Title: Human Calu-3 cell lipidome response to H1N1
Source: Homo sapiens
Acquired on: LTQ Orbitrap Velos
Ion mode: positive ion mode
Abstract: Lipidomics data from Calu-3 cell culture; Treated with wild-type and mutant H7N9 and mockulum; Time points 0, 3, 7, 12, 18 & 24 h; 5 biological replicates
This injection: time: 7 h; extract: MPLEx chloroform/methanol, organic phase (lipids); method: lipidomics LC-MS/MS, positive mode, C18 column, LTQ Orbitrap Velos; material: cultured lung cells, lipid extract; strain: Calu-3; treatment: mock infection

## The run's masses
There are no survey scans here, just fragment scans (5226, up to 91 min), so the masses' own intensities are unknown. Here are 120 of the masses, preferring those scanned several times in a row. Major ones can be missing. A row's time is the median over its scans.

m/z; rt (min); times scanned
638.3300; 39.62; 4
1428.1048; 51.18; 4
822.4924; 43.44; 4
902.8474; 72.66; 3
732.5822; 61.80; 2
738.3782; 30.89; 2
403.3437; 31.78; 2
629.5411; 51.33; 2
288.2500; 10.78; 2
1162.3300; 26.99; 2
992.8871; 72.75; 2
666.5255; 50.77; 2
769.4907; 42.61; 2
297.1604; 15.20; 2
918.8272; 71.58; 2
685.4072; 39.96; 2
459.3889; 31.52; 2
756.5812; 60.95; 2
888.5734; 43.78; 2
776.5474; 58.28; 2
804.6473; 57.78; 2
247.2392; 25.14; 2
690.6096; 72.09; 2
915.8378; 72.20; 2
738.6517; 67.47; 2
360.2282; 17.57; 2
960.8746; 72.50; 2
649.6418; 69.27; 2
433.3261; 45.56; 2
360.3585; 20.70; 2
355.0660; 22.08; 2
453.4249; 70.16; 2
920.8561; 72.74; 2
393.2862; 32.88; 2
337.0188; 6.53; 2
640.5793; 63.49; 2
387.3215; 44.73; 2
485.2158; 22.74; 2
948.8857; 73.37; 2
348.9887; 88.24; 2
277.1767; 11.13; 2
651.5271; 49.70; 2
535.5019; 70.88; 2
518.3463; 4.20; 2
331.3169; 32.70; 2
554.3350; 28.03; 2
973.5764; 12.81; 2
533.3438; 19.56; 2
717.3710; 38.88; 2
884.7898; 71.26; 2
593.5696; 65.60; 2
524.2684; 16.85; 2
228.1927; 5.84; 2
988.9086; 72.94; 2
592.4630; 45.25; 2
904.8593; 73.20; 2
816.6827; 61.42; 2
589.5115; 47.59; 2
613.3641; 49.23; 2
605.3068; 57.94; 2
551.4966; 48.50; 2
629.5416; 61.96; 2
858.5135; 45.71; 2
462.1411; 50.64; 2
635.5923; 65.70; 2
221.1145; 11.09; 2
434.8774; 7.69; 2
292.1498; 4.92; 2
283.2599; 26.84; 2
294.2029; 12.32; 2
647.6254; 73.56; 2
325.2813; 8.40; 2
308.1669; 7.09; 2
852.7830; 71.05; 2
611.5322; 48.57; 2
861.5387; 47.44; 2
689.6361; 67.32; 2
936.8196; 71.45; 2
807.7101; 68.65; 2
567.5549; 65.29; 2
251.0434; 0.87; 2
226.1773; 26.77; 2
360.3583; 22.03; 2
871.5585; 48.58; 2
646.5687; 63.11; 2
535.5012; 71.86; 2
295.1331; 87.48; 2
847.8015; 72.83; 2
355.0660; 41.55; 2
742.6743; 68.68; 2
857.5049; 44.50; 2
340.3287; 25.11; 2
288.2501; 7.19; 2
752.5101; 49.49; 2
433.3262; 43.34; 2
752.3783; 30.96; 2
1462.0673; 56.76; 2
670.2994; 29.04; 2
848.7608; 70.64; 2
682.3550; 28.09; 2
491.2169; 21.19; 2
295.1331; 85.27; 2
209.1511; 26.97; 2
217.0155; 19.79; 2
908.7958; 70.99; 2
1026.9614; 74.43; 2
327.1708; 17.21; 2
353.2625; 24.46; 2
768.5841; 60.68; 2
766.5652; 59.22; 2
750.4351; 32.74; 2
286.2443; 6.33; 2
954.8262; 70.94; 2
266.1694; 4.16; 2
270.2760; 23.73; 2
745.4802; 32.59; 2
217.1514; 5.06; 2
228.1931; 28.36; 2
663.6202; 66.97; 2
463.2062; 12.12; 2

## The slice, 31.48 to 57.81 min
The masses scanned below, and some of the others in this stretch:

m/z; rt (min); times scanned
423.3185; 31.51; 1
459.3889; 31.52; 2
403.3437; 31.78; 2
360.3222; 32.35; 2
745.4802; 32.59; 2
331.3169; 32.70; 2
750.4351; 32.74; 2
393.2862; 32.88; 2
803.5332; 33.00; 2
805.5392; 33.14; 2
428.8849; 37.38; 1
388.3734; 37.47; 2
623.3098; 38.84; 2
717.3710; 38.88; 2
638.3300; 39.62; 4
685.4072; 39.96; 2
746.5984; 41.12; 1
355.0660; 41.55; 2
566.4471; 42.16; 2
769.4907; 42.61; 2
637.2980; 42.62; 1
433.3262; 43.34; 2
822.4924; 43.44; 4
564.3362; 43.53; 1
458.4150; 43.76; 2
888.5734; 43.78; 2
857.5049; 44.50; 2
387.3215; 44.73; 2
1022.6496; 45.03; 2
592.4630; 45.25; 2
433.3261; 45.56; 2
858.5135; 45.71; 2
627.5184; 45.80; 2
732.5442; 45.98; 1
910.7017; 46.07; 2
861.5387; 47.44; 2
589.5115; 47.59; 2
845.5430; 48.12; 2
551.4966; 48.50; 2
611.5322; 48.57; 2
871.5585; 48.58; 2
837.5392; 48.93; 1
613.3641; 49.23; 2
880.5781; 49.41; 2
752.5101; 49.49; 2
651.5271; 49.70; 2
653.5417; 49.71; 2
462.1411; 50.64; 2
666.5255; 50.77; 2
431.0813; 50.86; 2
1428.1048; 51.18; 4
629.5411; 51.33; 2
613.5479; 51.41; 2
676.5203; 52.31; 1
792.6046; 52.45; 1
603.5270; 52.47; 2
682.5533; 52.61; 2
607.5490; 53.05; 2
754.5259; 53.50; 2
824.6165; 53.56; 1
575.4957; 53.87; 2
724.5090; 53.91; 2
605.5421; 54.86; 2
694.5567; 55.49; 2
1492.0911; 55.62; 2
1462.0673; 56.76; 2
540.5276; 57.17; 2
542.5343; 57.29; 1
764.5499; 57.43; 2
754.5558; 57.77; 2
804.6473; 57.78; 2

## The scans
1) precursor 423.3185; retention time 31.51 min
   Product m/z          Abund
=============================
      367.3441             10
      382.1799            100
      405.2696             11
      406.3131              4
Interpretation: Ion formula probably C22H44N2NaO4+. Another ion of the same compound would help confirm this. Some main peaks are unassigned, so the spectrum may be mixed.

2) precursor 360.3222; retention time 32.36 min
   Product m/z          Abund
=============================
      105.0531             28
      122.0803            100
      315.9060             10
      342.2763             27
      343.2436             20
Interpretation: Low-mass fragments fit 122.0803 C4H12NO3+. Ranked ion formulas (unconfirmed): C19H42N3O3+, score 0.29. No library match.

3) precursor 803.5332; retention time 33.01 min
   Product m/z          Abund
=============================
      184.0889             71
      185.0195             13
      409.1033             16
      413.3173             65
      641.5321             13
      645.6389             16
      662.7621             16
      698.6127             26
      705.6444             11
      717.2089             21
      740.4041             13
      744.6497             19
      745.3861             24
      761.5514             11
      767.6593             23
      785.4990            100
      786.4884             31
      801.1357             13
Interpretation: Tentatively the lipid PE 40:9 (C45H72NO8P, [M+NH4]+). This scan alone may not settle the call.
Peak assignments:
m/z 185.0195 C6H5N2O5+
m/z 785.4990 C45H72NO8P+•

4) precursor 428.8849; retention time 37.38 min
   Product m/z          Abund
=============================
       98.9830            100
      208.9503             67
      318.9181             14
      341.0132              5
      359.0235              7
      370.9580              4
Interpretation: Reads as inorganic or metal-containing ion.

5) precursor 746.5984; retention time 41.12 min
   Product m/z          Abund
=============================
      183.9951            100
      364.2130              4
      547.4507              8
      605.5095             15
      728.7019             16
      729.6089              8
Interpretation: Ranked ion formulas (unconfirmed): C42H86NO5P2+, score 0.09. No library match.

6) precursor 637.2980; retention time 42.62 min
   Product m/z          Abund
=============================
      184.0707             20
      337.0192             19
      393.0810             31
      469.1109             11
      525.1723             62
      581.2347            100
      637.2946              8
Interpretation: Precursor loses C4H8 to 581.2347. Ranked ion formulas (unconfirmed): C34H46NaO10+, score 0.37. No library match.

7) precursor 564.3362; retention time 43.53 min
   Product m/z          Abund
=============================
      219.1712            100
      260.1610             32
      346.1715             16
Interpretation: Ranked ion formulas (unconfirmed): C25H51NNaO11+, score 0.09. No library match.

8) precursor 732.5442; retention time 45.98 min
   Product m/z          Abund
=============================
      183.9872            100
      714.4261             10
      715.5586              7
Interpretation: Ranked ion formulas (unconfirmed): C40H80NO6P2+, score 0.13. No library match.

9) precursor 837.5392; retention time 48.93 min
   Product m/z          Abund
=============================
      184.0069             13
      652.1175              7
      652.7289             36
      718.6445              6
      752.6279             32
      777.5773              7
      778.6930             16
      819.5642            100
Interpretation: Ion formula probably C48H79NaO8P+. Another ion of the same compound would help confirm this. Some main peaks are unassigned, so the spectrum may be mixed.

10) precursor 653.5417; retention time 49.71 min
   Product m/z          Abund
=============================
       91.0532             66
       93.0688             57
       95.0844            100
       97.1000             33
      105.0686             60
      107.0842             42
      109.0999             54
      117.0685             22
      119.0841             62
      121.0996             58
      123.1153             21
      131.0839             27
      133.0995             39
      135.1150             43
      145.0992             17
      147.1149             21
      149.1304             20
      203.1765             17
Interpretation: Ion formula probably C43H71O4+. What was isolated is the M+2 isotope of that ion.

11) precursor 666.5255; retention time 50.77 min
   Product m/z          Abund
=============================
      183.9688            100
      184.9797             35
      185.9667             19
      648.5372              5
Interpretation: Reads as inorganic or metal-containing ion.

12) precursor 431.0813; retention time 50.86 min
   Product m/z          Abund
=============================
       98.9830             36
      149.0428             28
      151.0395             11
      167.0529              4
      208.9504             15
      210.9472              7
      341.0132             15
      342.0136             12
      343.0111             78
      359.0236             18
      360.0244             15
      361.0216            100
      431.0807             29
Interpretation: Reads as inorganic or metal-containing ion. This scan alone may not settle the call.

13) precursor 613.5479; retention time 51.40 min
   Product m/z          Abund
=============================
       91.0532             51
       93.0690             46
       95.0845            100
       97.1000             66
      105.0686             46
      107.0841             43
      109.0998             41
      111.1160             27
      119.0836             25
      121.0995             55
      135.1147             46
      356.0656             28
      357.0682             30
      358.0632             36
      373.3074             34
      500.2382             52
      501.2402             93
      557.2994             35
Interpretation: Low-mass fragments fit 111.1160 C8H15+, 93.0690 C7H9+. No formula scored well. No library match.

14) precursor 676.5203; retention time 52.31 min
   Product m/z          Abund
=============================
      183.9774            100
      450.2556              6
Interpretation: Reads as inorganic or metal-containing ion.

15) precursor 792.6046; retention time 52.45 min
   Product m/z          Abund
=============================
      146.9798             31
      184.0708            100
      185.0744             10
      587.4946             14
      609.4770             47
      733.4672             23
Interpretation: Ion formula probably C43H85NO9P+. What was isolated is the M+2 isotope of that ion.

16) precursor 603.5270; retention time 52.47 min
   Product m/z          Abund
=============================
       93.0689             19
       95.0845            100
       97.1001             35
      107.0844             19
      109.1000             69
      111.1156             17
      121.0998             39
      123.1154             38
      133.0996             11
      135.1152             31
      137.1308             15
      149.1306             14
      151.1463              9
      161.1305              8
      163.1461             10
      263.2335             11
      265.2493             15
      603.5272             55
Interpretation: Ion formula probably C39H69O4+. What was isolated is the M+2 isotope of that ion.

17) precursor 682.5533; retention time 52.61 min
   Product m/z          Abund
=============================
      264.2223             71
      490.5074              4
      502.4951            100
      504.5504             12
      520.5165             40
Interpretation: Reads as inorganic or metal-containing ion. This scan alone may not settle the call.

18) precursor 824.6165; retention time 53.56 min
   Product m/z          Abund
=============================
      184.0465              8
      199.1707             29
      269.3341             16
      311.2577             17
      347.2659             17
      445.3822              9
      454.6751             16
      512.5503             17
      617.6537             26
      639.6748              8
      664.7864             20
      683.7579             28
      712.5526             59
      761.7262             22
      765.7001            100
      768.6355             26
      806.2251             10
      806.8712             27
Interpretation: Ion formula probably C47H87NO8P+.

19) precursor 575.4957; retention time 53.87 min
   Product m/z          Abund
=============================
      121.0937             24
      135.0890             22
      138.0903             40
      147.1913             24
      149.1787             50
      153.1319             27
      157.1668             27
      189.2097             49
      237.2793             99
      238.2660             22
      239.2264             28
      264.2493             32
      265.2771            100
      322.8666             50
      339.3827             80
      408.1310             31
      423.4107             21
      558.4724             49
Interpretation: No formula scored well. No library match.

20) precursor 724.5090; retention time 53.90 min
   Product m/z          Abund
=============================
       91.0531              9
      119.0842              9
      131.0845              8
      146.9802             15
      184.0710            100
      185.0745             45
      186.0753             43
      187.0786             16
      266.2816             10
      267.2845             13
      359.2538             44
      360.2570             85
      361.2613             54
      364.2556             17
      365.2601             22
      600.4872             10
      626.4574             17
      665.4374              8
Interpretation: No formula scored well. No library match.

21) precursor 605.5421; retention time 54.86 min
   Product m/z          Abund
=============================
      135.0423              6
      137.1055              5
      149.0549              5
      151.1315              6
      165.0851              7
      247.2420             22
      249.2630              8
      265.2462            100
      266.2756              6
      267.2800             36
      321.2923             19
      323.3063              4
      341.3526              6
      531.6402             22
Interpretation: Ion formula probably C39H71O4+. What was isolated is the M+2 isotope of that ion.

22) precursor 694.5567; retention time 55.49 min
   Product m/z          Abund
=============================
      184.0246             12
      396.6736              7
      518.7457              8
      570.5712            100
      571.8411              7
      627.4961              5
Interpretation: Reads as inorganic or metal-containing ion.

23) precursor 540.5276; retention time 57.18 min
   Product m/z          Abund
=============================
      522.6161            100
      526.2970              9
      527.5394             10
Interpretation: Reads as inorganic or metal-containing ion.

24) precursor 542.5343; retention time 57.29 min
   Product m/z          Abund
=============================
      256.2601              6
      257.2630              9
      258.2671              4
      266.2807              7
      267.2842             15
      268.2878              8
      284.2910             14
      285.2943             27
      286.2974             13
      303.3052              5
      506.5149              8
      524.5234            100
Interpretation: Precursor loses H2O to 524.5234. No formula scored well. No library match.

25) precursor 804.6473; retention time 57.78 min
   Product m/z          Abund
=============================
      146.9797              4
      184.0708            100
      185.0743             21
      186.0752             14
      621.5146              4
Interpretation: Ion formula C45H91NO8P+; adduct and structure open.

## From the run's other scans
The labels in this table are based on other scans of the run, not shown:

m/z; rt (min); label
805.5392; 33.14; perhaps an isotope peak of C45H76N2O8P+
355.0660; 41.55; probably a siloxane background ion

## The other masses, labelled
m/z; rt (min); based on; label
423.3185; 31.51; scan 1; tentatively C22H44N2NaO4+ (the spectrum may be mixed)
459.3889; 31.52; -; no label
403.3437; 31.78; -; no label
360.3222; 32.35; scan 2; no label
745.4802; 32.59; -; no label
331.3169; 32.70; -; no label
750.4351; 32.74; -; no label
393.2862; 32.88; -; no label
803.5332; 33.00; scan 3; tentatively PE 40:9, C45H72NO8P [M+NH4]+
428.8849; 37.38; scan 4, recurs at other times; probably an inorganic or metal-containing ion (perhaps background, or a peak's tail)
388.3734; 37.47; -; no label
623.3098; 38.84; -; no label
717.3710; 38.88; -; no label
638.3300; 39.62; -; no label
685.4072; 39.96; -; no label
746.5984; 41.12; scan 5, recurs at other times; no label (perhaps background, or a peak's tail)
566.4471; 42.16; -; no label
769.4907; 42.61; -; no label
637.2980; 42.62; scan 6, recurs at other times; no label (perhaps background, or a peak's tail)
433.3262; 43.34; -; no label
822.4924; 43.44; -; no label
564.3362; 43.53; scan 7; no label
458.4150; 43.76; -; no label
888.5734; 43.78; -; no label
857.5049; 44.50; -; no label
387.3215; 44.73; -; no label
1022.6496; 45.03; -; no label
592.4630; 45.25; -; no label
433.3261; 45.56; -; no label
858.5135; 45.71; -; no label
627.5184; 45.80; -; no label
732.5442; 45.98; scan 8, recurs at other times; no label (perhaps background, or a peak's tail)
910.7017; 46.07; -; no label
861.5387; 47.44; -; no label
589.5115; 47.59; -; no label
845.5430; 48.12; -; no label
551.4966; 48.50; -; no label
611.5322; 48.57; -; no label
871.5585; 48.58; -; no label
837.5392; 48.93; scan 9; tentatively C48H79NaO8P+ (the spectrum may be mixed)
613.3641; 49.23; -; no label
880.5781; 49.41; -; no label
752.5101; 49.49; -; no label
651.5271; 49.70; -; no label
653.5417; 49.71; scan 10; perhaps an isotope peak of C43H71O4+
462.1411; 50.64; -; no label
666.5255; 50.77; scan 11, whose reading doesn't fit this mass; no label
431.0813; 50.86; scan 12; probably an inorganic or metal-containing ion
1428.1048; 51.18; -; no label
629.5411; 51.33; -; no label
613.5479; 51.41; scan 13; no label
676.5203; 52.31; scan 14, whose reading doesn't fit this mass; no label
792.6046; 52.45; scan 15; perhaps an isotope peak of C43H85NO9P+
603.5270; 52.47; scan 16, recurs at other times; perhaps an isotope peak of C39H69O4+ (perhaps background, or a peak's tail)
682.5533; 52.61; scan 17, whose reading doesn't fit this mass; no label
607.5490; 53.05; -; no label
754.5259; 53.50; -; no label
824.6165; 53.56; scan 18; tentatively C47H87NO8P+
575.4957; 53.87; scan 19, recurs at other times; no label (perhaps background, or a peak's tail)
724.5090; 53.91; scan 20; no label
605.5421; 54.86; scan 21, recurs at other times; perhaps an isotope peak of C39H71O4+ (perhaps background, or a peak's tail)
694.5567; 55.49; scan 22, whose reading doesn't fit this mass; no label
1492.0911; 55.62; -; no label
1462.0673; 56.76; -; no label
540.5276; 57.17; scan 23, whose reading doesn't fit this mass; no label
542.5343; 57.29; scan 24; no label
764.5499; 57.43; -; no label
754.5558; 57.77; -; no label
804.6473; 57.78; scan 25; probably C45H91NO8P+